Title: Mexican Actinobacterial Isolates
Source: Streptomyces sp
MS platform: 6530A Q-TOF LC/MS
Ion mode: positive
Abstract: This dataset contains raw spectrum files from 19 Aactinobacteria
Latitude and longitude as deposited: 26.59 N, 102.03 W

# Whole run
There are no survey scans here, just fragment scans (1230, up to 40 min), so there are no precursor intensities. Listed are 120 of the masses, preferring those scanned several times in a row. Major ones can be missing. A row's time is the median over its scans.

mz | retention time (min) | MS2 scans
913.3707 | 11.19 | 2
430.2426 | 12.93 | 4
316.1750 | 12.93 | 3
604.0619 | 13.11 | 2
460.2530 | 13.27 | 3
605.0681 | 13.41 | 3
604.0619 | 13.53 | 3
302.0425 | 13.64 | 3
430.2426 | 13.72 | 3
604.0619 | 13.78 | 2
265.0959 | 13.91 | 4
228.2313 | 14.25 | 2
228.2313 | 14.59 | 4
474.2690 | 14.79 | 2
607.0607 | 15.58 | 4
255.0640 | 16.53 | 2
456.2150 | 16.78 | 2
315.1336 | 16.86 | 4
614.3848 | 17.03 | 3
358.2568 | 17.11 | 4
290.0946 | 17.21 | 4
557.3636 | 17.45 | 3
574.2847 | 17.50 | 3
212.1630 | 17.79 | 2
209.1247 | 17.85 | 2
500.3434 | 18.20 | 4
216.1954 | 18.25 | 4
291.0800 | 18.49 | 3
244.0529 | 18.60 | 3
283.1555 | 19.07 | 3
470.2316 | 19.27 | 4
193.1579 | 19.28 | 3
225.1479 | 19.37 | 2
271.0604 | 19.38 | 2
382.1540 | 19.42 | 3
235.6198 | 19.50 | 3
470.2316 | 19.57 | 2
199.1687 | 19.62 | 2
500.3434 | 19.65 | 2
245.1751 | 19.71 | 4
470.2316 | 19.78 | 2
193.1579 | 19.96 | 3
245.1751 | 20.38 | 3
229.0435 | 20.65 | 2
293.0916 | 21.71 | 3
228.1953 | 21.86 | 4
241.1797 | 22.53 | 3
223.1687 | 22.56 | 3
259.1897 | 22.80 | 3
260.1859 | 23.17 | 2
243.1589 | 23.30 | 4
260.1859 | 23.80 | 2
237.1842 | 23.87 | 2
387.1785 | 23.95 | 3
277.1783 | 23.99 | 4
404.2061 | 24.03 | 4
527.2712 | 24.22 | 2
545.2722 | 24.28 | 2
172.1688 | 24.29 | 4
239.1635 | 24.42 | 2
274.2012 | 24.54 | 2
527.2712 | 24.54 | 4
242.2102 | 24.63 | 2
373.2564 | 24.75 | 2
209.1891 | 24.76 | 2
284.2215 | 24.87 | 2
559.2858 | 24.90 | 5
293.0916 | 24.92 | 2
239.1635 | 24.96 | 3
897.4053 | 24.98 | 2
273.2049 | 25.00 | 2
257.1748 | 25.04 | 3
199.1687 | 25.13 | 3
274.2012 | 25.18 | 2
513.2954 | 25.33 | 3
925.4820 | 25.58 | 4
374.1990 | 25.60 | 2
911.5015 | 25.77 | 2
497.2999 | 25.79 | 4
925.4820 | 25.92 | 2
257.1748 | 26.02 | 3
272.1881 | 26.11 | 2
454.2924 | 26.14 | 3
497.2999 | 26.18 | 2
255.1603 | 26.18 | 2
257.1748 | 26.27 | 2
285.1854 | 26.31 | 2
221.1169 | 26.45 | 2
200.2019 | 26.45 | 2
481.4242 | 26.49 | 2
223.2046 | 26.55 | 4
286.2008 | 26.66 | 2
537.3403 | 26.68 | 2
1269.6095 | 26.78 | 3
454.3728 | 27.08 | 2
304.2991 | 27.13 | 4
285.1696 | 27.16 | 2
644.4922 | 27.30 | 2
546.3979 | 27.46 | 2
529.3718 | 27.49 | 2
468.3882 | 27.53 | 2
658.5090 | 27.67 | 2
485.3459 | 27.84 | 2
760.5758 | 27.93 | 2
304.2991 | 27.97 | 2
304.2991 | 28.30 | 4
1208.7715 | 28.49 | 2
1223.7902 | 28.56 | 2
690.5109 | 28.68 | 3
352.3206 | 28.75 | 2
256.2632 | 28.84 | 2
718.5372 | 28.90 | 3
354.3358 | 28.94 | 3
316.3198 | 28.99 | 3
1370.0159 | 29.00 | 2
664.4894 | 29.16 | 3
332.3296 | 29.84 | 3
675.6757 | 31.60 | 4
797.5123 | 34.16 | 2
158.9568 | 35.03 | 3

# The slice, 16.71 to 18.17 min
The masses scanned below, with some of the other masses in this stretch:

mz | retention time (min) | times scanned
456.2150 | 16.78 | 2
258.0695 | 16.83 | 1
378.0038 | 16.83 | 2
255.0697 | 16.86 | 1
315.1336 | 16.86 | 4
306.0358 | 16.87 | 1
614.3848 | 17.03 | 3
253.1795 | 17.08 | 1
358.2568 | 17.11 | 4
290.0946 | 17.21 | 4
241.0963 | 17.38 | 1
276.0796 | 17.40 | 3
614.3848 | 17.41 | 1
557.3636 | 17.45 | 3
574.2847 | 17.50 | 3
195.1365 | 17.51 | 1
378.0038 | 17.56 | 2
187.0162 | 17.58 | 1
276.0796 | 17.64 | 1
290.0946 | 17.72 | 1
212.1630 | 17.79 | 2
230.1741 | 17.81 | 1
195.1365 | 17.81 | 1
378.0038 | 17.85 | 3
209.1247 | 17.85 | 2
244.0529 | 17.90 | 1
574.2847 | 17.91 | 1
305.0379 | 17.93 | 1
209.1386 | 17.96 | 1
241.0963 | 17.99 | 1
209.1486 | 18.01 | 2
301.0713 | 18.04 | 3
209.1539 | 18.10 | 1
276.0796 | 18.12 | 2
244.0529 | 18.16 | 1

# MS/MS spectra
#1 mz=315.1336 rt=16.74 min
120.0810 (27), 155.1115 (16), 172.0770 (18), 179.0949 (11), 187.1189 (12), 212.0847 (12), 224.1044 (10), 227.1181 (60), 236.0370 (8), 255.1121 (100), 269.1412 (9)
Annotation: Best ion formula, uncertain: C17H19N2O4+. Estimated probability 0.55.
Peak formulas, by exact mass:
- m/z 255.1121 C15H15N2O2+ (C2H4O2 lost)
- m/z 227.1181 C14H15N2O+ (C3H4O3 lost)
- m/z 172.0770 C11H10NO+
- m/z 120.0810 C8H10N+
Chance of each structure for C17H18N2O4 [M+H]+:
- 14% CC(=O)OC1CCn2c3c(c(C)c21)C(=O)C(N1CC1)=C(C)C3=O
- 7% DMCM, CCc1c(C(=O)OC)ncc2[nH]c3cc(OC)c(OC)cc3c12
- 4% CC(=O)OC1CCc2c3c(n(C)c21)C(=O)C(N1CC1)=C(C)C3=O
- 75% none of these

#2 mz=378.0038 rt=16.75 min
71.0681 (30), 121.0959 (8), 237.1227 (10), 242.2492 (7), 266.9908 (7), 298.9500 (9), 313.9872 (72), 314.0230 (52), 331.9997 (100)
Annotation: Precursor loses CH2O2 to 331.9997, CH2O2 + H2O to 313.9872. No confident formula. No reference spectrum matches.

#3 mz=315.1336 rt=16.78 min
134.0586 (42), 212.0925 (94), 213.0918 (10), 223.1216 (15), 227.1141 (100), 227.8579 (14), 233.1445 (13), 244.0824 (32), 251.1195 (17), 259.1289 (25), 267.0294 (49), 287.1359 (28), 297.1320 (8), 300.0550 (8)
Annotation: Best ion formula, uncertain: C17H19N2O4+. This scan alone may not settle the call. Estimated probability 0.77.
Peak formulas, by exact mass:
- m/z 287.1359 C16H19N2O3+ (CO lost)
- m/z 251.1195 C16H15N2O+ (CH2O2 + H2O lost)
- m/z 223.1216 C15H15N2+ (C2H4O4 lost)
- m/z 213.0918 C14H13O2+
- m/z 212.0925 C10H14NO4+
- m/z 134.0586 C8H8NO+

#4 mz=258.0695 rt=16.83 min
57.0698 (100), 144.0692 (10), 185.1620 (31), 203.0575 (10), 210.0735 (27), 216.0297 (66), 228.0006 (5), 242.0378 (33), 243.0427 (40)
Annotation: Best ion formula, uncertain: C13H12N3OS+. Another ion of the same compound would help confirm this.

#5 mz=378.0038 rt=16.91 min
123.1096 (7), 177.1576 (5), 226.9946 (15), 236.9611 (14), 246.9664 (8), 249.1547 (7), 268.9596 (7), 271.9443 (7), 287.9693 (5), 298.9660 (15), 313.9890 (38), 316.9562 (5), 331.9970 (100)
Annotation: Precursor loses CH2O2 to 331.9970, CH2O2 + H2O to 313.9890. No confident formula. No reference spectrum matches.

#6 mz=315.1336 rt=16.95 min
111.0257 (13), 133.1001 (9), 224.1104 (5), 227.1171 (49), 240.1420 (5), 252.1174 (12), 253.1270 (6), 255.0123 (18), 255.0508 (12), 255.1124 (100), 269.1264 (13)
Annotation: C17H19N2O4+; most likely C17H18N2O4 as [M+H]+. No structure assigned. Estimated probability 0.81.
Peak formulas, by exact mass:
- m/z 269.1264 C16H17N2O2+ (CH2O2 lost)
- m/z 255.1124 C15H15N2O2+ (C2H4O2 lost)
- m/z 227.1171 C14H15N2O+ (C3H4O3 lost)
- m/z 133.1001 C10H13+
Chance of each structure for C17H18N2O4 [M+H]+:
- 11% DMCM, CCc1c(C(=O)OC)ncc2[nH]c3cc(OC)c(OC)cc3c12
- 7% CC(=O)OC1CCn2c3c(c(C)c21)C(=O)C(N1CC1)=C(C)C3=O
- 3% CC(=O)OC1CCc2c3c(n(C)c21)C(=O)C(N1CC1)=C(C)C3=O
- 79% none of these

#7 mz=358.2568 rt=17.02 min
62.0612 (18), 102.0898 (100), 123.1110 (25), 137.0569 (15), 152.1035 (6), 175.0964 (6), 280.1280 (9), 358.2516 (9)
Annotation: Best ion formula, uncertain: C19H36NO5+. This scan alone may not settle the call. Estimated probability 0.64.
Peak formulas, by exact mass:
- m/z 175.0964 C8H15O4+
- m/z 102.0898 C5H12NO+
- m/z 62.0612 C2H8NO+

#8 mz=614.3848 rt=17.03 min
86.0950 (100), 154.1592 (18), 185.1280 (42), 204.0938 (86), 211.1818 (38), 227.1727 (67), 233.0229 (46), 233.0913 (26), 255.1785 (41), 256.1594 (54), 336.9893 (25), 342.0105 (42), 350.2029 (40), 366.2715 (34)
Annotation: Small ions: 154.1592 C10H20N+, 86.0950 C5H12N+. No confident formula. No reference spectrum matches.

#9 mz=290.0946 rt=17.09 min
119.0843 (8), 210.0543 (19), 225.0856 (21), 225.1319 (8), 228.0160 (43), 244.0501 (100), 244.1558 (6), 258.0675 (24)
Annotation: Precursor loses CH4O to 258.0675, C2H6O to 244.0501. No confident formula. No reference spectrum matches.

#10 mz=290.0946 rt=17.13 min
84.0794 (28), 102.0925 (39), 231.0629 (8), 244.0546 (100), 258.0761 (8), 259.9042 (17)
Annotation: Small ions: 84.0794 C5H10N+. Ranked ion formulas (unconfirmed): C13H21ClNO2S+, score 0.21. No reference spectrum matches.

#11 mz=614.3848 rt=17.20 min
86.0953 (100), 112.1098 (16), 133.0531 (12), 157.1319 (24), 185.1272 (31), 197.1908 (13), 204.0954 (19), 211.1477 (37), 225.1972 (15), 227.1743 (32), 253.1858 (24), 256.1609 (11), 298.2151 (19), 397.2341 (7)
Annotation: Small ions: 86.0953 C5H12N+. No confident formula. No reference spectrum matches.

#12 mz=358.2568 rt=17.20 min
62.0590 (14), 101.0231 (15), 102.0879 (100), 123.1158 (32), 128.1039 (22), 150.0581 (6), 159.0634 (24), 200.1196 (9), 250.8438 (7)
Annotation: Best ion formula, uncertain: C19H36NO5+. This scan alone may not settle the call.

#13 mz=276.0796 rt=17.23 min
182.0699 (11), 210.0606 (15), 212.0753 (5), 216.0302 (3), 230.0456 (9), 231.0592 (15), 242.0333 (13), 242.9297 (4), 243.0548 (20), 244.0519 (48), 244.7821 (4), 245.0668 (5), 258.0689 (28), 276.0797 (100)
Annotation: [M+H]+ of C13H13N3O2S, probably Collismycin A, COc1cc(-c2ccccn2)nc(C=NO)c1SC. Estimated probability 0.83.
Peak formulas, by exact mass:
- m/z 276.0797 C13H14N3O2S+ precursor
- m/z 258.0689 C13H12N3OS+ (H2O lost)
- m/z 244.0519 C12H10N3OS+ (CH4O lost)
- m/z 231.0592 C12H11N2OS+ (CH3NO lost)
- m/z 182.0699 C11H8N3+ (C2H6O2S lost)
Chance of each structure for C13H13N3O2S [M+H]+:
- 83% Collismycin A, COc1cc(-c2ccccn2)nc(C=NO)c1SC
- 17% none of these

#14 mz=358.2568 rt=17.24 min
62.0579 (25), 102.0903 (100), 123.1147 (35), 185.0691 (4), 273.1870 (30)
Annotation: Best ion formula, uncertain: C19H36NO5+. This scan alone may not settle the call. Estimated probability 0.60.
Peak formulas, by exact mass:
- m/z 273.1870 C18H25O2+
- m/z 102.0903 C5H12NO+

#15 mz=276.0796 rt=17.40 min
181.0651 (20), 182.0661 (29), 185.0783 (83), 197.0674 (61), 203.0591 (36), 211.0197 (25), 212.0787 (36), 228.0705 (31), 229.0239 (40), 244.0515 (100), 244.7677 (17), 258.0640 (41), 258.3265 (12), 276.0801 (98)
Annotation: Best ion formula, uncertain: C13H14N3O2S+. This scan alone may not settle the call. Some main peaks are unassigned, so the spectrum may be mixed.

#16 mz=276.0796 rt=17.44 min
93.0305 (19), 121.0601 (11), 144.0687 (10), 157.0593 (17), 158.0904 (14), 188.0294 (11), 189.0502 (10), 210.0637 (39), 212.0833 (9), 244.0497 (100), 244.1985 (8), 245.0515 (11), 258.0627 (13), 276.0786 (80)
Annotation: Best ion formula, uncertain: C13H14N3O2S+.

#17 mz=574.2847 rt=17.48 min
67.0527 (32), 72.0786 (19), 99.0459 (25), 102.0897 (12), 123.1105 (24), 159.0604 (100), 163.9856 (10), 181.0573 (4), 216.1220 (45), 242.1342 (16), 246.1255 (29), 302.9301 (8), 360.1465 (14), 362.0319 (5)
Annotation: Best ion formula, uncertain: C27H44NO12+. This scan alone may not settle the call. Some main peaks are unassigned, so the spectrum may be mixed.

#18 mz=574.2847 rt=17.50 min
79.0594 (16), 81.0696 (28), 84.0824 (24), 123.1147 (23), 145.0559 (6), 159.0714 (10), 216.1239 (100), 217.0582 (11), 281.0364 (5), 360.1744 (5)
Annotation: Best ion formula, uncertain: C27H44NO12+. This scan alone may not settle the call. Estimated probability 0.76.
Peak formulas, by exact mass:
- m/z 216.1239 C10H18NO4+
- m/z 123.1147 C9H15+
- m/z 84.0824 C5H10N+
- m/z 81.0696 C6H9+

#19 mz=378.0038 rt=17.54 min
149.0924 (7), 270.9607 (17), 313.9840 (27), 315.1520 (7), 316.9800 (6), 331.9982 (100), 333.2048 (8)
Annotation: Precursor loses CH2O2 to 331.9982, CH2O2 + H2O to 313.9840. No confident formula. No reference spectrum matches.

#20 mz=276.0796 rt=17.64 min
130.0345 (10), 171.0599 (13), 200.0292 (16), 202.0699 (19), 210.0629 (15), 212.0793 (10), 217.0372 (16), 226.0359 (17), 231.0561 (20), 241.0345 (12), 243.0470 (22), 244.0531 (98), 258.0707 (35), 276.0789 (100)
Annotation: Tentative: Collismycin A (C13H13N3O2S, [M+H]+), COc1cc(-c2ccccn2)nc(C=NO)c1SC, or a close isomer.
Peak formulas, by exact mass:
- m/z 276.0789 C13H14N3O2S+ precursor
- m/z 258.0707 C13H12N3OS+ (H2O lost)
- m/z 244.0531 C12H10N3OS+ (CH4O lost)
- m/z 231.0561 C12H11N2OS+ (CH3NO lost)
- m/z 212.0793 C12H10N3O+ (CH4OS lost)

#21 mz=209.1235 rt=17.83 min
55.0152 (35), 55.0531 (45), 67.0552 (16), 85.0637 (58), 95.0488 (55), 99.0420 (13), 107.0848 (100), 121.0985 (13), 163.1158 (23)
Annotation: Precursor loses CH2O2 to 163.1158. Small ions: 55.0531 C4H7+. No confident formula. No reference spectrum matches.

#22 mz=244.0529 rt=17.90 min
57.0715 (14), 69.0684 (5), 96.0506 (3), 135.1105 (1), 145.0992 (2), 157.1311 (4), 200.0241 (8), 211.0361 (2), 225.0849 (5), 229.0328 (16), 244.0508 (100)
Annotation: Small ions: 57.0715 C4H9+. No confident formula. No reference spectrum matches.

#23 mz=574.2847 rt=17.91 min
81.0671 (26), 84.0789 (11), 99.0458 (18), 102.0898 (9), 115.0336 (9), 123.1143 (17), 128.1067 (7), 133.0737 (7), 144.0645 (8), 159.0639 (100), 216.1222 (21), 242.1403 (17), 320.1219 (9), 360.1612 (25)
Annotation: Best ion formula, uncertain: C27H44NO12+. Estimated probability 0.78.
Peak formulas, by exact mass:
- m/z 320.1219 C9H22NO11+
- m/z 242.1403 C12H20NO4+
- m/z 216.1222 C10H18NO4+
- m/z 159.0639 C7H11O4+
- m/z 144.0645 C6H10NO3+
- m/z 128.1067 C7H14NO+
- m/z 102.0898 C5H12NO+
- m/z 84.0789 C5H10N+

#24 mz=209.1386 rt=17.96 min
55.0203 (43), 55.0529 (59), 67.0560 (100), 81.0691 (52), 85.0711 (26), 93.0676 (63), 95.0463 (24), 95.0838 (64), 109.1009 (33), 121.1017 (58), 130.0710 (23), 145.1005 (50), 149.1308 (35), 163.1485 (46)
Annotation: Best ion formula, uncertain: C9H21O5+. Some main peaks are unassigned, so the spectrum may be mixed.

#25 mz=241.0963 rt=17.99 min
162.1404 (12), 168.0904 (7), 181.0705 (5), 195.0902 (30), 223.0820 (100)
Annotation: Best ion formula, uncertain: C14H13N2O2+. This scan alone may not settle the call.

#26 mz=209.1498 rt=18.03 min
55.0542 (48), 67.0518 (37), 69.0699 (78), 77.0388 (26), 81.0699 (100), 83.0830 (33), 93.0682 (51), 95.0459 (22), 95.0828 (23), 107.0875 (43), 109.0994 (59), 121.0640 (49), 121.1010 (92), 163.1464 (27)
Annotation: Small ions: 69.0699 C5H9+, 55.0542 C4H7+. No confident formula. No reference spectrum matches.

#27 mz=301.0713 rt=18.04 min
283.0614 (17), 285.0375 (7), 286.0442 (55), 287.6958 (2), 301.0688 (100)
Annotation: Ion formula C16H13O6+; adduct and structure open. Estimated probability 1.00.
Peak formulas, by exact mass:
- m/z 301.0688 C16H13O6+ precursor
- m/z 285.0375 C15H9O6+ (CH4 lost)
- m/z 283.0614 C16H11O5+ (H2O lost)

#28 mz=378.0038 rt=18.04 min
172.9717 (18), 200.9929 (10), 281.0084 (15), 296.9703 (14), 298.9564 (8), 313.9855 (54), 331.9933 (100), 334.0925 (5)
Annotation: Precursor loses CH2O2 + H2O to 313.9855. Ranked ion formulas (unconfirmed): C14H8N3O8S+, score 0.52. Top candidate: [M+H]+ of C14H7N3O8S. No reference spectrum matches.

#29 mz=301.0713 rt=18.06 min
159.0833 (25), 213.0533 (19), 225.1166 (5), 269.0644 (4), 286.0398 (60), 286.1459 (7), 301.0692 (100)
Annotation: Ion formula C16H13O6+; adduct and structure open. This scan alone may not settle the call.

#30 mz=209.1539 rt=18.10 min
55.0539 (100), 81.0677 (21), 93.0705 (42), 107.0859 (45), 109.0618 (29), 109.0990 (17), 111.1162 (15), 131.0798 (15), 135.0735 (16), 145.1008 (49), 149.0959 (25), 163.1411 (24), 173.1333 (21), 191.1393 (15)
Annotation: Ion formula C13H21O2+; adduct and structure open. Estimated probability 1.00.
Peak formulas, by exact mass:
- m/z 173.1333 C13H17+ (2 H2O lost)
- m/z 149.0959 C10H13O+ (C3H8O lost)
- m/z 145.1008 C11H13+
- m/z 111.1162 C8H15+ (C5H6O2 lost)
- m/z 107.0859 C8H11+
- m/z 93.0705 C7H9+
- m/z 55.0539 C4H7+

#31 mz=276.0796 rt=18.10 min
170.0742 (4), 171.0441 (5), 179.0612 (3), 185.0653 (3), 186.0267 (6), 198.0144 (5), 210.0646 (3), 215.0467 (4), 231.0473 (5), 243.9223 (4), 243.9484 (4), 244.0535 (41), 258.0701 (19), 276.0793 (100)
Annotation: [M+H]+ of C13H13N3O2S, probably Collismycin A, COc1cc(-c2ccccn2)nc(C=NO)c1SC. Estimated probability 0.83.
Peak formulas, by exact mass:
- m/z 276.0793 C13H14N3O2S+ precursor
- m/z 258.0701 C13H12N3OS+ (H2O lost)
- m/z 244.0535 C12H10N3OS+ (CH4O lost)
- m/z 210.0646 C12H8N3O+
- m/z 179.0612 C12H7N2+
- m/z 171.0441 C11H7O2+
Chance of each structure for C13H13N3O2S [M+H]+:
- 83% Collismycin A, COc1cc(-c2ccccn2)nc(C=NO)c1SC
- 17% none of these

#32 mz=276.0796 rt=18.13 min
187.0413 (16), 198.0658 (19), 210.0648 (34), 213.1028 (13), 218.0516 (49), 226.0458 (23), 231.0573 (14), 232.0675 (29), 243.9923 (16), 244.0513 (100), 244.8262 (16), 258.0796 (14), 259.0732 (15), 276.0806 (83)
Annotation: [M+H]+ of C13H13N3O2S, probably Collismycin A, COc1cc(-c2ccccn2)nc(C=NO)c1SC. Estimated probability 0.83.
Peak formulas, by exact mass:
- m/z 276.0806 C13H14N3O2S+ precursor
- m/z 244.0513 C12H10N3OS+ (CH4O lost)
- m/z 231.0573 C12H11N2OS+ (CH3NO lost)
- m/z 213.1028 C13H13N2O+ (HNOS lost)
- m/z 210.0648 C12H8N3O+
- m/z 198.0658 C11H8N3O+ (C2H6OS lost)
Chance of each structure for C13H13N3O2S [M+H]+:
- 83% Collismycin A, COc1cc(-c2ccccn2)nc(C=NO)c1SC
- 17% none of these

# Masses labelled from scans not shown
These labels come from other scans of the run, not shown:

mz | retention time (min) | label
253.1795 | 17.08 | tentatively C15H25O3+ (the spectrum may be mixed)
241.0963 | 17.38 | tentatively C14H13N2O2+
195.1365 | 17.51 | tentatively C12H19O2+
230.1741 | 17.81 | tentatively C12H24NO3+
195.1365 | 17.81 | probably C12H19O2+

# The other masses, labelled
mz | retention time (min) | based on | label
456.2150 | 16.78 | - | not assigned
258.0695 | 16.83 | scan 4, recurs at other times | tentatively C13H12N3OS+ (perhaps background, or a peak's tail)
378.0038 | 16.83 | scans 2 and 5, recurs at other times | not assigned (perhaps background, or a peak's tail)
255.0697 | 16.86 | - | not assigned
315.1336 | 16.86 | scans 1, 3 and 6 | probably C17H18N2O4 [M+H]+
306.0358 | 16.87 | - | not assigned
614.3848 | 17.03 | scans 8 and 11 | not assigned
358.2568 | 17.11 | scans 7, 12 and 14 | tentatively C19H36NO5+
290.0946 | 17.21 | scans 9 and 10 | not assigned
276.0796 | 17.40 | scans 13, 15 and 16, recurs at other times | likely Collismycin A, C13H13N3O2S [M+H]+ (perhaps background, or a peak's tail)
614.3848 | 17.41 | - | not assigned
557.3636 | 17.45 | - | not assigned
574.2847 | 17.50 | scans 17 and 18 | tentatively C27H44NO12+ (the spectrum may be mixed)
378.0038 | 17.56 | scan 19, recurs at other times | not assigned (perhaps background, or a peak's tail)
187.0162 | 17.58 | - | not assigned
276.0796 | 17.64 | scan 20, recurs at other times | tentatively Collismycin A or an isomer, C13H13N3O2S [M+H]+ (perhaps background, or a peak's tail)
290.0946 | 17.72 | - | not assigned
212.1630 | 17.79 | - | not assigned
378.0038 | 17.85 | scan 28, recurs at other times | not assigned (perhaps background, or a peak's tail)
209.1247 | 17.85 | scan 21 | not assigned
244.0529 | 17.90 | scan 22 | not assigned
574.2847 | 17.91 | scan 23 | tentatively C27H44NO12+
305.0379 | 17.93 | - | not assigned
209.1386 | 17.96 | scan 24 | tentatively C9H21O5+ (the spectrum may be mixed)
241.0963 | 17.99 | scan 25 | tentatively C14H13N2O2+
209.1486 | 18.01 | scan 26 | not assigned
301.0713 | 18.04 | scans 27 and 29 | C16H13O6+
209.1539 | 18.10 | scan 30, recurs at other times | C13H21O2+ (perhaps background, or a peak's tail)
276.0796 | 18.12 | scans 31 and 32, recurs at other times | likely Collismycin A, C13H13N3O2S [M+H]+ (perhaps background, or a peak's tail)
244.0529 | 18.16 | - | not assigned